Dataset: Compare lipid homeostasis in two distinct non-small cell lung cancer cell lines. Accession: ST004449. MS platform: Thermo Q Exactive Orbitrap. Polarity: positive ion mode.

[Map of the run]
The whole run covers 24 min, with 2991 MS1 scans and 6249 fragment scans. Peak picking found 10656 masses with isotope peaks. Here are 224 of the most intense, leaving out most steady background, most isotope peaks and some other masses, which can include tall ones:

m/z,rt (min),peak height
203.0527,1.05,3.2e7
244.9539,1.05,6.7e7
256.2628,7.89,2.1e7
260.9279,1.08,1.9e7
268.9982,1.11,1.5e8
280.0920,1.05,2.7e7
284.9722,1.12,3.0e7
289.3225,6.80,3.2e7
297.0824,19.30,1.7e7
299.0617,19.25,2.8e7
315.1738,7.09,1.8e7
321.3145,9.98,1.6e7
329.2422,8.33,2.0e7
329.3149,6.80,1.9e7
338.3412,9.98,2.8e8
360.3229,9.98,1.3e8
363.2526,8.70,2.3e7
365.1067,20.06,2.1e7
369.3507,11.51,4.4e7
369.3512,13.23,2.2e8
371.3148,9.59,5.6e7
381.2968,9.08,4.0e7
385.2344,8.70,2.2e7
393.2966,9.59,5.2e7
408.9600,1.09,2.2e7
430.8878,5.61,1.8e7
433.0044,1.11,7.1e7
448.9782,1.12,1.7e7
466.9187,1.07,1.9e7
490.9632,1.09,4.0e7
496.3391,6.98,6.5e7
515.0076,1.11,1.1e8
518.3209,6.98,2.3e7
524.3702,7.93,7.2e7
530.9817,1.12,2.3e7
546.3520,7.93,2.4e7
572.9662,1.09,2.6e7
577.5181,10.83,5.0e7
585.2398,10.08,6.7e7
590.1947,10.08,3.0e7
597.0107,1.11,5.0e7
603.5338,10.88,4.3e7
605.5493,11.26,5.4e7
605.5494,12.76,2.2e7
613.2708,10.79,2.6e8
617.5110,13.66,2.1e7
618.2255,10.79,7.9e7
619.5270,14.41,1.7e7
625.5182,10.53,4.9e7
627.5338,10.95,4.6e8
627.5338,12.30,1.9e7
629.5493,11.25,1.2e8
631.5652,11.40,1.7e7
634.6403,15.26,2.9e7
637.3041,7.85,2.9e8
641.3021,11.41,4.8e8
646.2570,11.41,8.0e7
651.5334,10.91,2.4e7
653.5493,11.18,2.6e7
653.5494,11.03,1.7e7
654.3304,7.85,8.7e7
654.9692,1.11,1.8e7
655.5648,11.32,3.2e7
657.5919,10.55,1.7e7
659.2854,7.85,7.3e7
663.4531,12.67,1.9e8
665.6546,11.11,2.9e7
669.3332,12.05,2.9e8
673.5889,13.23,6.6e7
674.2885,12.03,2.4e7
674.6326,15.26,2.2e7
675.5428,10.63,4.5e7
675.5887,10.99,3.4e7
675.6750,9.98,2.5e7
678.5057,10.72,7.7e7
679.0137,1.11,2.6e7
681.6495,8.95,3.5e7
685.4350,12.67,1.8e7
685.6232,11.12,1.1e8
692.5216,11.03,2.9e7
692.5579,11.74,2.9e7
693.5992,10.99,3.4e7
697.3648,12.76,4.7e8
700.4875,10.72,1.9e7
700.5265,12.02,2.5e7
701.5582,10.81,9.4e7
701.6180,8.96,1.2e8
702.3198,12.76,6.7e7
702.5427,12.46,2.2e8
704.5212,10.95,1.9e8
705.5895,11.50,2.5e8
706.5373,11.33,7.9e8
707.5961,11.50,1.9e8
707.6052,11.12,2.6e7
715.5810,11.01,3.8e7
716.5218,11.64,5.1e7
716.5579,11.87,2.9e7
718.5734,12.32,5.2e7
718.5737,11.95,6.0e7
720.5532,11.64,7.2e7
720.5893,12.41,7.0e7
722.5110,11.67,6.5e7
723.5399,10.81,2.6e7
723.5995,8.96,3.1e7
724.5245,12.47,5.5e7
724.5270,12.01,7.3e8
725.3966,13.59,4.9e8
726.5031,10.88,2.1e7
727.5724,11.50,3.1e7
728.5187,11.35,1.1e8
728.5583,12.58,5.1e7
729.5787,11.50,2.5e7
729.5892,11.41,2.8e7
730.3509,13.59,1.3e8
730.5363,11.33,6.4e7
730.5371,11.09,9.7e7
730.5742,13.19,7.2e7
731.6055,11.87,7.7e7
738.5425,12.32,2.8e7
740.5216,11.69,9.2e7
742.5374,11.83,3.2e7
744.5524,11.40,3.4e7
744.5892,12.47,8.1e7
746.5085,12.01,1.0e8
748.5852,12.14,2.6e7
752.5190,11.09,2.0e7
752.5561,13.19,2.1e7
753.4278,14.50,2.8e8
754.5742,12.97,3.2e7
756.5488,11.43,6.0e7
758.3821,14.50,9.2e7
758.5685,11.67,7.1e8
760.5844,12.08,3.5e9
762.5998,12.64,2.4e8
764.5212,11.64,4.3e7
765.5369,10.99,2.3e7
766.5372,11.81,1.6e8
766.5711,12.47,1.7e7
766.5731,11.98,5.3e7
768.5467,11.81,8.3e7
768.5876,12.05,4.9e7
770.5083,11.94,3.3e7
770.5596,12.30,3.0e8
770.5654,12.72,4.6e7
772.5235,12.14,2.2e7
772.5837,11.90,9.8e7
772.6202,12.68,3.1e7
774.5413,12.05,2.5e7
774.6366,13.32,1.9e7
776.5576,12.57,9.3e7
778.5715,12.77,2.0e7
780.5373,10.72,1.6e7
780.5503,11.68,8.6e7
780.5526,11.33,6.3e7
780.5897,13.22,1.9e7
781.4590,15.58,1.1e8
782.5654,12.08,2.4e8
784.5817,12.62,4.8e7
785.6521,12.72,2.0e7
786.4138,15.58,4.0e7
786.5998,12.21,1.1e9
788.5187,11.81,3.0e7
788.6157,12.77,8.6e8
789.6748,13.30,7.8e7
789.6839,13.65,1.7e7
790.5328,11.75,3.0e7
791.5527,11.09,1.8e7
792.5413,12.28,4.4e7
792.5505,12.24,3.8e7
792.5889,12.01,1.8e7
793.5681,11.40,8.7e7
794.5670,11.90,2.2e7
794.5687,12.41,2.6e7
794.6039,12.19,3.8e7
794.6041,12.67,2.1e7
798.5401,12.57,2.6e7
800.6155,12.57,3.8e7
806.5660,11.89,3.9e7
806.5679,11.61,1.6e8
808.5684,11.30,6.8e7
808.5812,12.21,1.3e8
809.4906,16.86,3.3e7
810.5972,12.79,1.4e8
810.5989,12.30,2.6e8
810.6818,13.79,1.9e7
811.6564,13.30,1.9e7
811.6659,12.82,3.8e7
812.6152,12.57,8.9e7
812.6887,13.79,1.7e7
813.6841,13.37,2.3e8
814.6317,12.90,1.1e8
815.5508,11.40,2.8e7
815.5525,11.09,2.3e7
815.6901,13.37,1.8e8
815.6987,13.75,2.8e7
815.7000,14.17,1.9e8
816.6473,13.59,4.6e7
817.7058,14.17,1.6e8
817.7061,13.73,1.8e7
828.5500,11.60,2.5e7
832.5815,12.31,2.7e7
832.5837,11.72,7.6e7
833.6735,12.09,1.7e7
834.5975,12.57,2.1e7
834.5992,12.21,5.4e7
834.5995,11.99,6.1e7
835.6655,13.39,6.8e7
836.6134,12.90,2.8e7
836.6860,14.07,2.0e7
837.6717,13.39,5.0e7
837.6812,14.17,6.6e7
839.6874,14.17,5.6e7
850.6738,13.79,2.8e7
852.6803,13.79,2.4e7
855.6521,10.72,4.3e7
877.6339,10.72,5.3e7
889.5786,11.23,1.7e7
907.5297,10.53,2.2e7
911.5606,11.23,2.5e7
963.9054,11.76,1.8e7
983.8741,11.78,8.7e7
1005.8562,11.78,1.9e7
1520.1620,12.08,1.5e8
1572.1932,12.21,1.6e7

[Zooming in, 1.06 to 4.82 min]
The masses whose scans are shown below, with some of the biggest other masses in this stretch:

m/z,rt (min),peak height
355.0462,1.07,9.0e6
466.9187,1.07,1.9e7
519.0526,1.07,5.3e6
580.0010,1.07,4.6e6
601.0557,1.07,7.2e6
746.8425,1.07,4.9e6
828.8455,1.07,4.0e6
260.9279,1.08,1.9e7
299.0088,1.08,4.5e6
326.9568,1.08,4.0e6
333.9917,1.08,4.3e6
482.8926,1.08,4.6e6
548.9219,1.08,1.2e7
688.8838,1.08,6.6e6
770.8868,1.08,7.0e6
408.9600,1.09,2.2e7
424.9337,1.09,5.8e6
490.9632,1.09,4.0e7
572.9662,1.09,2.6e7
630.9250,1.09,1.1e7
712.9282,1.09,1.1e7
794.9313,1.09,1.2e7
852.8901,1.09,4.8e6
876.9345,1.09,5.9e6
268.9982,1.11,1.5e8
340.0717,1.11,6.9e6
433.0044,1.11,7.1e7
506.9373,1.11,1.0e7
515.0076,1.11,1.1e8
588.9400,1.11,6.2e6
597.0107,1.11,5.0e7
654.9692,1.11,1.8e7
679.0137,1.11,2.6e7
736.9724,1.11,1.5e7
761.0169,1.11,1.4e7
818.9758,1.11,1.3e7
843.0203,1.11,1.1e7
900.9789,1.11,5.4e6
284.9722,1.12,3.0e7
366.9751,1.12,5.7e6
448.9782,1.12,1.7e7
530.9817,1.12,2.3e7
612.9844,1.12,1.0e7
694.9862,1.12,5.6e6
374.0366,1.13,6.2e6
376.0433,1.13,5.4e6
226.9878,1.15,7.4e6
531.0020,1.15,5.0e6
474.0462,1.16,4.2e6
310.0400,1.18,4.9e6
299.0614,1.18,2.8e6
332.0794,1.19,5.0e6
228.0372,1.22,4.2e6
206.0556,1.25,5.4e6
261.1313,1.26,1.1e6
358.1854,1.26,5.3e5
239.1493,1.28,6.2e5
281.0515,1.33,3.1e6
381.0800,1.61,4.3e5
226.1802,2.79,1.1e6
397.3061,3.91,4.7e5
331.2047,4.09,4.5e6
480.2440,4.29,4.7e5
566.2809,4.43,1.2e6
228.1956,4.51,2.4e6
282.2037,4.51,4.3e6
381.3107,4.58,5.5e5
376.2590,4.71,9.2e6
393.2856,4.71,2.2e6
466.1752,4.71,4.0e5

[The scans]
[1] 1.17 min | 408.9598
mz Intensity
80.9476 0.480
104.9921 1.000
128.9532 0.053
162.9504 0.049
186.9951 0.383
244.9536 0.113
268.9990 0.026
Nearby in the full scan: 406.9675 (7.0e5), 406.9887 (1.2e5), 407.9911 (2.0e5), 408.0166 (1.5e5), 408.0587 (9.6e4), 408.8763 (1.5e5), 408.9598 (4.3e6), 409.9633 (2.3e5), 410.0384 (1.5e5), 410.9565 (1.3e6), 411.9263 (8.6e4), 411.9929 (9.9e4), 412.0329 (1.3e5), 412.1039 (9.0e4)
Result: Likely salt cluster ion: C8H12O8ClNa6+.

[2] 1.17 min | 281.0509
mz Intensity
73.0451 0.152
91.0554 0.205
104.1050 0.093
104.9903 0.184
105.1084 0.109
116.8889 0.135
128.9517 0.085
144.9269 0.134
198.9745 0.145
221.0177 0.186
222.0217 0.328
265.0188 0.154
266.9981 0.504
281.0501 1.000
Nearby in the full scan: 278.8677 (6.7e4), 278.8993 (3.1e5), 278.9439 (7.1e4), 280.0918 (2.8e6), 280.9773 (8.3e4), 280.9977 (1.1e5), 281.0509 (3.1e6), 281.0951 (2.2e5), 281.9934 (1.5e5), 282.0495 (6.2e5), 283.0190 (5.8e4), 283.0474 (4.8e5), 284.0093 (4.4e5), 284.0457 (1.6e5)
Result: Likely siloxane background ion. This scan alone may not settle the call.

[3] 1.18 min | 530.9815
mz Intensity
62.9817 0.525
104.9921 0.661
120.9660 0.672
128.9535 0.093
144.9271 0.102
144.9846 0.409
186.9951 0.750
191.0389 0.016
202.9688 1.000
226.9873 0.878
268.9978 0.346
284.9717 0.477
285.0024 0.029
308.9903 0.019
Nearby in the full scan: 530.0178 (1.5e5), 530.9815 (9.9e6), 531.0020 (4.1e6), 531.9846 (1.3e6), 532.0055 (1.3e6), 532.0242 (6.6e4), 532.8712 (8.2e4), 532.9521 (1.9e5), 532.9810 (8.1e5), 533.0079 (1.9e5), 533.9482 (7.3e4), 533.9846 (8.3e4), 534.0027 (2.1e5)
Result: Likely inorganic or metal-containing ion.

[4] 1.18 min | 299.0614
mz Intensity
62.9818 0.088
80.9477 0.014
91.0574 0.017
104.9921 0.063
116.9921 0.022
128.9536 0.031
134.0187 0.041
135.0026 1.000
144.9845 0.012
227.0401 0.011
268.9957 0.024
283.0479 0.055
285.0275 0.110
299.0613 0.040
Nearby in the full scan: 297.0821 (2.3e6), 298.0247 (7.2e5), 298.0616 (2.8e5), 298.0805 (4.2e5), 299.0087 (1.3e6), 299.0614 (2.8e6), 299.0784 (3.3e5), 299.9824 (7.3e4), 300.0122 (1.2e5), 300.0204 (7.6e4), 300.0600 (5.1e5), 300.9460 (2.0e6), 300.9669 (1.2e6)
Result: Ranked ion formulas (unconfirmed): C12H16N2O3PS+ 0.27. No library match.

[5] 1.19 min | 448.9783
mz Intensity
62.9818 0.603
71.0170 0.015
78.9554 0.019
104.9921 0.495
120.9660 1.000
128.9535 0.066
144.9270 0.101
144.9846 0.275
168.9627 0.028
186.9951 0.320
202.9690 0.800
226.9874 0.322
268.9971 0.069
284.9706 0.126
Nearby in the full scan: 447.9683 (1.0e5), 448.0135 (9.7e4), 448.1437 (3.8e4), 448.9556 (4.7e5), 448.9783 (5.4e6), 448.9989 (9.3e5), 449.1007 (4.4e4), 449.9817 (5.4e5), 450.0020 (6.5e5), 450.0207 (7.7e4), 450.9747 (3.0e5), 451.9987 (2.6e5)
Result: Likely inorganic or metal-containing ion.

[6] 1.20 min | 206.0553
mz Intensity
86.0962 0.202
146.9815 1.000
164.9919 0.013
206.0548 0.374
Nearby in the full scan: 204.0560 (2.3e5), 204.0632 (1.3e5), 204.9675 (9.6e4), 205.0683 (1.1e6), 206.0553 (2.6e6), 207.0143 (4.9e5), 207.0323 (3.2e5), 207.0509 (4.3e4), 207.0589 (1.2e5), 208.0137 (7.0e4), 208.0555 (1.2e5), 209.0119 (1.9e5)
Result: [M+Na]+ of C5H14NO4P, probably Phosphocholine, C[N+](C)(C)CCOP(=O)([O-])O. Likely class: Organic phosphoric acids and derivatives.
Peaks: 86.0962: C5H12N+ | 146.9815: C2H5NaO4P+ (loss of C3H9N) | 206.0548: C5H14NNaO4P+ precursor
Ranked candidates for C5H14NO4P [M+Na]+: 89% Phosphocholine, C[N+](C)(C)CCOP(=O)([O-])O | 11% none of these

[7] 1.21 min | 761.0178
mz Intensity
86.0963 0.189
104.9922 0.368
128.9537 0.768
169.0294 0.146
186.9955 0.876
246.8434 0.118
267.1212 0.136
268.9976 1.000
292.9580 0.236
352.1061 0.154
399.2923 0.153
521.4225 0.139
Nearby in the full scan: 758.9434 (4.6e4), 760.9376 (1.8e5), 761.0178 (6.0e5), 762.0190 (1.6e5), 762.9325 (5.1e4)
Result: Likely salt cluster ion: C18H27O18Na10+.

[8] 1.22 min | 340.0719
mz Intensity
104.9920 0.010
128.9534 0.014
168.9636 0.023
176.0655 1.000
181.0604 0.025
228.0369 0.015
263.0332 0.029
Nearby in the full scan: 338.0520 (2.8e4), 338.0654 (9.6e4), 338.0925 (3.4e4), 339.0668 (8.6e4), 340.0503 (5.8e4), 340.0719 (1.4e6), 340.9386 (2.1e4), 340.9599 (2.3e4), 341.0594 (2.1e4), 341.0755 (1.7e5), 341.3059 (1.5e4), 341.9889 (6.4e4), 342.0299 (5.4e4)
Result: Ion C15H13F3N3OS+; neutral C15H12F3N3OS, RDBE 10; structure open.

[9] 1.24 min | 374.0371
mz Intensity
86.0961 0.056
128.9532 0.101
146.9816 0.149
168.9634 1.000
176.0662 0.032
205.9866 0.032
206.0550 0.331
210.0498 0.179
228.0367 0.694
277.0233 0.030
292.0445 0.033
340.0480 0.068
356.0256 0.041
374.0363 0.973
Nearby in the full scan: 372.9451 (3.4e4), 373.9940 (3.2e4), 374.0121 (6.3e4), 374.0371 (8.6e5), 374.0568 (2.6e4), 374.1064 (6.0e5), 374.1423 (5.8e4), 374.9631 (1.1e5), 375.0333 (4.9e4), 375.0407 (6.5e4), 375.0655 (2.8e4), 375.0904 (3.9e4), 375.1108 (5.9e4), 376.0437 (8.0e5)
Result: Low-mass fragments fit 86.0961 C5H12N+. Formula: undetermined. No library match.

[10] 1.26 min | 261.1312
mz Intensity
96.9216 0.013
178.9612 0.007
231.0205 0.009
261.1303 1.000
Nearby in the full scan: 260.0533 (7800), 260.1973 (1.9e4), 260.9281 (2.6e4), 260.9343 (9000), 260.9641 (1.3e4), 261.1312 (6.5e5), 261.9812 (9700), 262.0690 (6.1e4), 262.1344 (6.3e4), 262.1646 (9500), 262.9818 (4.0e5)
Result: Ion formula C10H22NaO6+; adduct and structure open. This ion alone may not settle the call.

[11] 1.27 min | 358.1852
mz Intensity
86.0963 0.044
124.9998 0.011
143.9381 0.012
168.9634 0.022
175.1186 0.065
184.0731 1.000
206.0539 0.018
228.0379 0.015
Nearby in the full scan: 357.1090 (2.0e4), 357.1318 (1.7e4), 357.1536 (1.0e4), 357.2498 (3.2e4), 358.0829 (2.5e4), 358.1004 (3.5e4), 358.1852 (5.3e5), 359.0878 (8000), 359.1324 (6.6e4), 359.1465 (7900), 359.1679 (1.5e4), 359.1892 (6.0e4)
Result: Ranked ion formulas (unconfirmed): C17H28NO7+ 0.46. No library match.

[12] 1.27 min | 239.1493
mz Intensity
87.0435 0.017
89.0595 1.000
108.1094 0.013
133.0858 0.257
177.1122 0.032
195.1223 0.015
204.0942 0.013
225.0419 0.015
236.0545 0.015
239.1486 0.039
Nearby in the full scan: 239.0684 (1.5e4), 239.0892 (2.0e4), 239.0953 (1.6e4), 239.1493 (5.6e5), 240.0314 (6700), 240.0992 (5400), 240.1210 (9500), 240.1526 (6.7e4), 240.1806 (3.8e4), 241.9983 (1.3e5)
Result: [M+H]+ of C10H22O6, probably pentaethylene glycol, OCCOCCOCCOCCOCCO. Likely class: Organooxygen compounds.
Peaks: 89.0595: C4H9O2+ (piece *CCOCCO) | 133.0858: C6H13O3+ (piece *CCOCCOCCO) | 239.1486: C10H23O6+ precursor
Ranked candidates for C10H22O6 [M+H]+: 89% pentaethylene glycol, OCCOCCOCCOCCOCCO | 11% none of these

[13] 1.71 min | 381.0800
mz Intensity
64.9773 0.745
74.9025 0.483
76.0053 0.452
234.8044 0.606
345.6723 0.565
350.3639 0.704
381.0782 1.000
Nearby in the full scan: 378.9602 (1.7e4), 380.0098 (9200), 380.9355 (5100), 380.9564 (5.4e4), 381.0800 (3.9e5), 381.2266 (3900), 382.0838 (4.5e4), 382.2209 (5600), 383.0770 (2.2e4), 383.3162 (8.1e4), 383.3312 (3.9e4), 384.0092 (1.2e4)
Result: Likely inorganic or metal-containing ion.

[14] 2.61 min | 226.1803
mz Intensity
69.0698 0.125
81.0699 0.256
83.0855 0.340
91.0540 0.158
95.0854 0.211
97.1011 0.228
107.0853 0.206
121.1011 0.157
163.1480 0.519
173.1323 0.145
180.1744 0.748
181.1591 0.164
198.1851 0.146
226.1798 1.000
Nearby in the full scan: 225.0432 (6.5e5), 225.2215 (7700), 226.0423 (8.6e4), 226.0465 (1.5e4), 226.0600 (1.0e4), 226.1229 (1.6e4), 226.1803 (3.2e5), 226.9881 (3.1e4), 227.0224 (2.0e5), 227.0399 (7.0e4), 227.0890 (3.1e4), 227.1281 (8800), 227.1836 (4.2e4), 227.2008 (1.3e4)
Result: Ion formula C13H24NO2+; adduct and structure open.
Peaks: 69.0698: C5H9+ | 81.0699: C6H9+ | 83.0855: C6H11+ | 91.0540: C7H7+ | 95.0854: C7H11+ | 97.1011: C7H13+ | 107.0853: C8H11+ | 121.1011: C9H13+ | 163.1480: C12H19+ (loss of CH5NO2) | 173.1323: C13H17+ (loss of 2 H2O + NH3) | 180.1744: C12H22N+ (loss of CH2O2) | 181.1591: C12H21O+ (loss of CH3NO) | 198.1851: C12H24NO+ (loss of CO) | 226.1798: C13H24NO2+ precursor
Ranked candidates: 9% 13-amino-13-oxotridecanoic acid, NC(=O)CCCCCCCCCCCC(=O)O as [M+H-H2O]+ (in silico) | 3% azacyclotetradecane-2,14-dione, O=C1CCCCCCCCCCCC(=O)N1 as [M+H]+ | 3% 12-(methylamino)-12-oxododecanoic acid, CNC(=O)CCCCCCCCCCC(=O)O as [M+H-H2O]+ | 85% none of these

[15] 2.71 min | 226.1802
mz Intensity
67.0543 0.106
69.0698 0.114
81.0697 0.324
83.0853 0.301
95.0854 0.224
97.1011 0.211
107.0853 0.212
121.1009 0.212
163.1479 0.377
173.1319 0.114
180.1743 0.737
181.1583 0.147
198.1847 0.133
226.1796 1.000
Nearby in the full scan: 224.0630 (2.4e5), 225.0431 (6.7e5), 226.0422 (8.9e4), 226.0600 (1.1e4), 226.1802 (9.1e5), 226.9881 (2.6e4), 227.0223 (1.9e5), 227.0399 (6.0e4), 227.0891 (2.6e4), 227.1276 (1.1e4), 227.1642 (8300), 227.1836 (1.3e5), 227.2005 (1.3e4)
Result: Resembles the [M+H-H2O]+ spectrum of FA 13:1;O2 (m/z 227.1642); the precursor differs by +HN -O. Ion formula C13H24NO2+. Suggests O replaced by NH (such as acid to amide). Treat the relationship as a lead only.
Peaks: 67.0543: C5H7+ | 69.0698: C5H9+ | 81.0697: C6H9+ | 83.0853: C6H11+ | 95.0854: C7H11+ | 97.1011: C7H13+ | 107.0853: C8H11+ | 121.1009: C9H13+ | 163.1479: C12H19+ (loss of CH5NO2) | 180.1743: C12H22N+ (loss of CH2O2) | 181.1583: C12H21O+ (loss of CH3NO) | 226.1796: C13H24NO2+ precursor

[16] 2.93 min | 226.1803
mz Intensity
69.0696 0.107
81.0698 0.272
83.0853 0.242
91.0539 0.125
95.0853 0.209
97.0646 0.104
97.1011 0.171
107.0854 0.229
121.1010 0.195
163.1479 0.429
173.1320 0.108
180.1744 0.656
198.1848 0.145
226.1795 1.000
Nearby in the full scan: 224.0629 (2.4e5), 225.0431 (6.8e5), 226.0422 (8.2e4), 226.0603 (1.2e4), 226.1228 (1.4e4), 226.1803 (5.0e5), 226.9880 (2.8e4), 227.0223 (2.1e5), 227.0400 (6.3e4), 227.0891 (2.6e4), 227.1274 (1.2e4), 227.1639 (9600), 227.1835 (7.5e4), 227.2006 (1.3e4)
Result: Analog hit: FA 13:1;O2 | [M+H-H2O]+ | delta -0.9840 | +HN -O. Ion formula C13H24NO2+. Most simply O replaced by NH (such as acid to amide), position undetermined. The link is tentative.
Peaks: 69.0696: C5H9+ | 81.0698: C6H9+ | 83.0853: C6H11+ | 95.0853: C7H11+ | 97.0646: C6H9O+ | 97.1011: C7H13+ | 107.0854: C8H11+ | 121.1010: C9H13+ | 163.1479: C12H19+ (loss of CH5NO2) | 180.1744: C12H22N+ (loss of CH2O2) | 226.1795: C13H24NO2+ precursor

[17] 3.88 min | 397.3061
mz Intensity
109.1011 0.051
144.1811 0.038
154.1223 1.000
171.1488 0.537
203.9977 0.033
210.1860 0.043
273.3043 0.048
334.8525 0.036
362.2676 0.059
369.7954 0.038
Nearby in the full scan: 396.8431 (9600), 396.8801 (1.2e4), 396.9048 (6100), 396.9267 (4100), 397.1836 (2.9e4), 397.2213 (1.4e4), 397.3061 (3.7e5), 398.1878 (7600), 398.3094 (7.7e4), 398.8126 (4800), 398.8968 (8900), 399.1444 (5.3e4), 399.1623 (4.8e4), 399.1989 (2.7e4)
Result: Ion formula probably C22H41N2O4+.
Peaks: 109.1011: C8H13+ | 154.1223: C9H16NO+ | 171.1488: C9H19N2O+ | 362.2676: C22H36NO3+ (loss of H2O + NH3)

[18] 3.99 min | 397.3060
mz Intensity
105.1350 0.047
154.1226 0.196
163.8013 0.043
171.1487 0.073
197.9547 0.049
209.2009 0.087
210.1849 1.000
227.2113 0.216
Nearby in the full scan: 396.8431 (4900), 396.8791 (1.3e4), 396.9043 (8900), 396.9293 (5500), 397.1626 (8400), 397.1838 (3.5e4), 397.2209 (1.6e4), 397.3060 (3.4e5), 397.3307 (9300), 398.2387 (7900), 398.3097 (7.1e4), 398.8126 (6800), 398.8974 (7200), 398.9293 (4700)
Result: Ion formula C22H41N2O4+; adduct and structure open.
Peaks: 154.1226: C9H16NO+ | 171.1487: C9H19N2O+ | 209.2009: C13H25N2+ | 210.1849: C13H24NO+ | 227.2113: C13H27N2O+

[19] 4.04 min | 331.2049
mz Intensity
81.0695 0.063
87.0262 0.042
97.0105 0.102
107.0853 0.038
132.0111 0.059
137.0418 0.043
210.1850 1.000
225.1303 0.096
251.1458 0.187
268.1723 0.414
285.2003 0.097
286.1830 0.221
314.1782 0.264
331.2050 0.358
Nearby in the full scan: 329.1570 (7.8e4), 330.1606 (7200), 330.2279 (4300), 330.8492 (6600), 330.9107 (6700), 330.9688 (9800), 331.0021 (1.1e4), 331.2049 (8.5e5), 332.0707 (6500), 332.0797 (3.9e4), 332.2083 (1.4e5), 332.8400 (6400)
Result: Ion formula C16H31N2O3S+; adduct and structure open. Likely class: Carboxylic acids and derivatives.
Peaks: 81.0695: C6H9+ | 87.0262: C4H7S+ | 97.0105: C5H5S+ | 132.0111: C4H6NO2S+ | 137.0418: C8H9S+ | 210.1850: C13H24NO+ | 225.1303: C13H21OS+ | 251.1458: C15H23OS+ | 268.1723: C15H26NOS+ (loss of CH5NO2) | 286.1830: C15H28NO2S+ (loss of CH3NO) | 314.1782: C16H28NO3S+ (loss of NH3) | 331.2050: C16H31N2O3S+ precursor

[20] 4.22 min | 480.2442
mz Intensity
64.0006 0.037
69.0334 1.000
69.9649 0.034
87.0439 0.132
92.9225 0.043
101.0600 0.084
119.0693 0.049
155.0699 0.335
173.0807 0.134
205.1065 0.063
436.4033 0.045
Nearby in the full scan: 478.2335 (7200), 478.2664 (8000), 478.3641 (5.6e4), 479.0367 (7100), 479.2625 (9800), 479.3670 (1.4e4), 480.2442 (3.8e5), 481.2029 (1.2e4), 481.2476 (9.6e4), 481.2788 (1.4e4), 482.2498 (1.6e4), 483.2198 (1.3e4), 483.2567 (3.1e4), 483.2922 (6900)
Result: Likely formula C21H34O11 ([M+NH4]+, ion C21H38NO11+). Likely class: Carboxylic acids and derivatives.
Peaks: 69.0334: C4H5O+ | 87.0439: C4H7O2+ | 101.0600: C5H9O2+ | 119.0693: C5H11O3+ | 155.0699: C8H11O3+ | 173.0807: C8H13O4+ | 205.1065: C9H17O5+
Ranked candidates for C21H34O11 [M+NH4]+: 20% COC(=O)CC(C)OC(=O)CC(C)OC(=O)CC(C)OC(=O)CC(C)OC(=O)CC(C)O (in silico) | 80% none of these

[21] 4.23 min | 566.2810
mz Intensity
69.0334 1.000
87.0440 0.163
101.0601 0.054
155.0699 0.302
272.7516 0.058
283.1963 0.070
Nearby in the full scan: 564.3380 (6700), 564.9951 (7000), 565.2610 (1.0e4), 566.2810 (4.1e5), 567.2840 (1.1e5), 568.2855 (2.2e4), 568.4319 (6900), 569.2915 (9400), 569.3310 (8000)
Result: Likely formula C25H40O13 ([M+NH4]+, ion C25H44NO13+). Likely class: Carboxylic acids and derivatives.
Peaks: 69.0334: C4H5O+ | 87.0440: C4H7O2+ | 101.0601: C5H9O2+ | 155.0699: C8H11O3+
Ranked candidates for C25H40O13 [M+NH4]+: 20% COC(=O)CC(C)OC(=O)CC(C)OC(=O)CC(C)OC(=O)CC(C)OC(=O)CC(C)OC(=O)CC(C)O (in silico) | 80% none of these

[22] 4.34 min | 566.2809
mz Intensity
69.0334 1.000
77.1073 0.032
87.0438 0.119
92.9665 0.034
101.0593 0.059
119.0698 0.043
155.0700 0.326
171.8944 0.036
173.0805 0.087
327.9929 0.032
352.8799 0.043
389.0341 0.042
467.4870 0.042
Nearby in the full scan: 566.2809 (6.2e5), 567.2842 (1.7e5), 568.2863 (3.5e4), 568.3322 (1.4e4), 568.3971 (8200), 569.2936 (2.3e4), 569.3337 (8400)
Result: Likely formula C25H40O13 ([M+NH4]+, ion C25H44NO13+). Likely class: Carboxylic acids and derivatives.
Peaks: 69.0334: C4H5O+ | 87.0438: C4H7O2+ | 101.0593: C5H9O2+ | 119.0698: C5H11O3+ | 155.0700: C8H11O3+ | 173.0805: C8H13O4+
Ranked candidates for C25H40O13 [M+NH4]+: 20% COC(=O)CC(C)OC(=O)CC(C)OC(=O)CC(C)OC(=O)CC(C)OC(=O)CC(C)OC(=O)CC(C)O (in silico) | 80% none of these

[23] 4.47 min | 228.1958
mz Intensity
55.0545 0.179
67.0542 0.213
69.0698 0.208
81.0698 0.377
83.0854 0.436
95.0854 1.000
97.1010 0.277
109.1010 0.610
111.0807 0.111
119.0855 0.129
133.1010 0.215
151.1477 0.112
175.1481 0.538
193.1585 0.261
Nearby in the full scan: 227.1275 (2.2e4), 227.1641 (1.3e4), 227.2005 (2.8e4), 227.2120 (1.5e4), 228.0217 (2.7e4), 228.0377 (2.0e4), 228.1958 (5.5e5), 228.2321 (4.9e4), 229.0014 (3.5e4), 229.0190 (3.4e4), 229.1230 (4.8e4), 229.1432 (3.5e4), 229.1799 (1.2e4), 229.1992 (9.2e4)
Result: Ion formula C13H26NO2+; adduct and structure open. Likely class: Fatty Acyls.
Peaks: 55.0545: C4H7+ | 67.0542: C5H7+ | 69.0698: C5H9+ | 81.0698: C6H9+ | 83.0854: C6H11+ | 95.0854: C7H11+ | 97.1010: C7H13+ | 109.1010: C8H13+ | 111.0807: C7H11O+ | 119.0855: C9H11+ | 133.1010: C10H13+ | 151.1477: C11H19+ (loss of C2H7NO2) | 175.1481: C13H19+ (loss of 2 H2O + NH3) | 193.1585: C13H21O+ (loss of H2O + NH3)

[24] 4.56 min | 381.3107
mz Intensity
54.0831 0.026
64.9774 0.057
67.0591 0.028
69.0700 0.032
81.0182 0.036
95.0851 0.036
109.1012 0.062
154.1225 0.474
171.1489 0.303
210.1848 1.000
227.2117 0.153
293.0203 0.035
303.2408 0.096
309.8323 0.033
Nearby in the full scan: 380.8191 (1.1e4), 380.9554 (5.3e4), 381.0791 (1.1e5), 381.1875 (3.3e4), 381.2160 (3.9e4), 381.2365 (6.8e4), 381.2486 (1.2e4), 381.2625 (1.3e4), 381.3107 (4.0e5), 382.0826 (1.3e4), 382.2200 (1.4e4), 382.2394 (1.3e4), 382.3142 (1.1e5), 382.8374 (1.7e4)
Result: Likely formula C22H40N2O3 ([M+H]+, ion C22H41N2O3+).
Peaks: 109.1012: C8H13+ | 154.1225: C9H16NO+ | 171.1489: C9H19N2O+ | 210.1848: C13H24NO+ | 227.2117: C13H27N2O+

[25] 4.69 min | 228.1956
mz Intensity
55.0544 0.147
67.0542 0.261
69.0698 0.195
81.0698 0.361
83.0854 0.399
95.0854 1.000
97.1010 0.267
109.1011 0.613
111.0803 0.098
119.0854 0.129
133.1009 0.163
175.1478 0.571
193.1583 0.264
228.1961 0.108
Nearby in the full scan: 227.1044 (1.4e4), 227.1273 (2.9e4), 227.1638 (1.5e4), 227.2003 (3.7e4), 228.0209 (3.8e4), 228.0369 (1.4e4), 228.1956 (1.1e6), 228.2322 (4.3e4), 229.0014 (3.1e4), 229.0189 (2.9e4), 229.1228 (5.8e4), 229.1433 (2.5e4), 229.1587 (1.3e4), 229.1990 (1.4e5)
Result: Ion formula C13H26NO2+; adduct and structure open. Likely class: Fatty Acyls.
Peaks: 55.0544: C4H7+ | 67.0542: C5H7+ | 69.0698: C5H9+ | 81.0698: C6H9+ | 83.0854: C6H11+ | 95.0854: C7H11+ | 97.1010: C7H13+ | 109.1011: C8H13+ | 111.0803: C7H11O+ | 119.0854: C9H11+ | 133.1009: C10H13+ | 175.1478: C13H19+ (loss of 2 H2O + NH3) | 193.1583: C13H21O+ (loss of H2O + NH3) | 228.1961: C13H26NO2+ precursor

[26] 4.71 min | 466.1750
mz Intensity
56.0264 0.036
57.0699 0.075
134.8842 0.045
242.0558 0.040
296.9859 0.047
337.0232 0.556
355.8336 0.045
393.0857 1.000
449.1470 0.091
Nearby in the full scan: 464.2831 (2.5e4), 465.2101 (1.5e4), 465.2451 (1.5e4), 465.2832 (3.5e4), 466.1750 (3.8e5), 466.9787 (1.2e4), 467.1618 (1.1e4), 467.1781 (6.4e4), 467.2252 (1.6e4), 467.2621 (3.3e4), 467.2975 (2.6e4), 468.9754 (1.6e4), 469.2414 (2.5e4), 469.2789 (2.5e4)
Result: Low-mass fragments fit 57.0699 C4H9+. Ranked ion formulas (unconfirmed): C28H24N3O4+ 0.49. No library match.

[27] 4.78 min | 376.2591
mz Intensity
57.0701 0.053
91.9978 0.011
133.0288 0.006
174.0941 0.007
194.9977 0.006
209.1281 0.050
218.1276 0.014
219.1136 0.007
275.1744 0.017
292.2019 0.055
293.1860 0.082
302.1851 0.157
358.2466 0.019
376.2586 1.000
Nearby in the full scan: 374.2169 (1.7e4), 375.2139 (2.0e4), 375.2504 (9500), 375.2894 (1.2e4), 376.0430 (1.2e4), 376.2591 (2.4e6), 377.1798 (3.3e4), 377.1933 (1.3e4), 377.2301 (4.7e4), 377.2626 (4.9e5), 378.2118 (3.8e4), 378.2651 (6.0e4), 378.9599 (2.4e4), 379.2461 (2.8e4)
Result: Ion formula C21H34N3O3+; adduct and structure open. Likely class: Benzene and substituted derivatives.
Peaks: 57.0701: C4H9+ | 209.1281: C11H17N2O2+ | 218.1276: C12H16N3O+ | 275.1744: C16H23N2O2+ | 292.2019: C16H26N3O2+ (loss of C5H8O) | 293.1860: C16H25N2O3+ (loss of C5H9N) | 302.1851: C17H24N3O2+ (loss of C4H10O) | 376.2586: C21H34N3O3+ precursor

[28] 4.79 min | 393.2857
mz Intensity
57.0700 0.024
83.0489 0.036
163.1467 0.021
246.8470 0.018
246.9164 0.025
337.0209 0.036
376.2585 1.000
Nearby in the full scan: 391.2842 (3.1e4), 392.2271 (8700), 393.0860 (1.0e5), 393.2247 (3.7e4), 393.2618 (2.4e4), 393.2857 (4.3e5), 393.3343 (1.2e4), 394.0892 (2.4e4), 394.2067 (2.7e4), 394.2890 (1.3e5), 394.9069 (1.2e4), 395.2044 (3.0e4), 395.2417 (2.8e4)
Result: Ion formula probably C21H37N4O3+.
Peaks: 376.2585: C21H34N3O3+ (loss of NH3)

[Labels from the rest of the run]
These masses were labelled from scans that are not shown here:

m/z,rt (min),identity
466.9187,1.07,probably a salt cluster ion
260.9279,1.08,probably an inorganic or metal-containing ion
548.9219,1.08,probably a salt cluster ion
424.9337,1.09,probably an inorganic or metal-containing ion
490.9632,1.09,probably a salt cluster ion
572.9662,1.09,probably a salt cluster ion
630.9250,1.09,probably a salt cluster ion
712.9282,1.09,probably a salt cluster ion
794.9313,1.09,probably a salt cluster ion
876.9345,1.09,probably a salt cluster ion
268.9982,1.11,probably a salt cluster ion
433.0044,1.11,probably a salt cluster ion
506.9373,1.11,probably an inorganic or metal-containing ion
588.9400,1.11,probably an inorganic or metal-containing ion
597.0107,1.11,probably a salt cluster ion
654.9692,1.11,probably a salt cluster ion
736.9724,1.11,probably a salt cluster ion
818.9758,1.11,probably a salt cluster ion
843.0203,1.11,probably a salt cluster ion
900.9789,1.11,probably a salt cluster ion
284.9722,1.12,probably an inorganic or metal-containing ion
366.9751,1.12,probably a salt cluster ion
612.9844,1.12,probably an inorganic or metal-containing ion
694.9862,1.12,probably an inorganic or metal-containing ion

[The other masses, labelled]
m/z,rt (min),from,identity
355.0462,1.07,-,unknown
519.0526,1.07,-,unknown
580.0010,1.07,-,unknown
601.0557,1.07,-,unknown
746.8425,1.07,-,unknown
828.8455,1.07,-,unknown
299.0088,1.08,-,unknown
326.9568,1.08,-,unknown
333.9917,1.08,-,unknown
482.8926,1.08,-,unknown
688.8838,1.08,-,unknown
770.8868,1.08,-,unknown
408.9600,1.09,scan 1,probably a salt cluster ion
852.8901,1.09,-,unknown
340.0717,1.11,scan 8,C15H13F3N3OS+
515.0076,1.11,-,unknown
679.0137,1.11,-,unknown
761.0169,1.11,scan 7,probably a salt cluster ion
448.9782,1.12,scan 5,probably an inorganic or metal-containing ion
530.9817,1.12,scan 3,probably an inorganic or metal-containing ion
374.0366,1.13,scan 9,unknown
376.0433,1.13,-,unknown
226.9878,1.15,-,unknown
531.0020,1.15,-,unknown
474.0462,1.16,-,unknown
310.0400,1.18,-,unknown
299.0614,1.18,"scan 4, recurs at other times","unknown (perhaps background, or a peak's tail)"
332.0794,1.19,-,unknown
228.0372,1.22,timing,probably [M+2Na-H]+ of the molecule that gives 206.0556 (likely Phosphocholine)
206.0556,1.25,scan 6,"likely Phosphocholine, C5H14NO4P [M+Na]+"
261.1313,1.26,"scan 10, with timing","probably [M+Na]+ of the molecule that gives 239.1493 (likely pentaethylene glycol), usually a lab contaminant"
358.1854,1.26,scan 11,unknown
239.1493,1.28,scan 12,"likely pentaethylene glycol, C10H22O6 [M+H]+, usually a lab contaminant"
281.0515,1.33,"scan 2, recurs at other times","probably a siloxane background ion (perhaps background, or a peak's tail)"
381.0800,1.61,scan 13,probably an inorganic or metal-containing ion
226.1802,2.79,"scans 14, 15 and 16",C13H24NO2+
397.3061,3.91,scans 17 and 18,tentatively C22H41N2O4+
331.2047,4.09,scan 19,C16H31N2O3S+
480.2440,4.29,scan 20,probably C21H34O11 [M+NH4]+
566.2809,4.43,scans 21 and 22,probably C25H40O13 [M+NH4]+
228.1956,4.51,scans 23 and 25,C13H26NO2+
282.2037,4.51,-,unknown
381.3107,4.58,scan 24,probably C22H40N2O3 [M+H]+
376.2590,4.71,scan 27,C21H34N3O3+
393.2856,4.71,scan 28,tentatively C21H37N4O3+
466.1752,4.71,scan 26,unknown

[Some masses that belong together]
- At 1.25 min, 2 masses probably come from one molecule, likely Phosphocholine (C5H14NO4P): 206.0556 [M+Na]+ and 228.0372 [M+2Na-H]+.
- At 1.28 min, 2 masses probably come from one molecule, likely pentaethylene glycol (C10H22O6), usually a lab contaminant: 239.1493 [M+H]+ and 261.1313 [M+Na]+.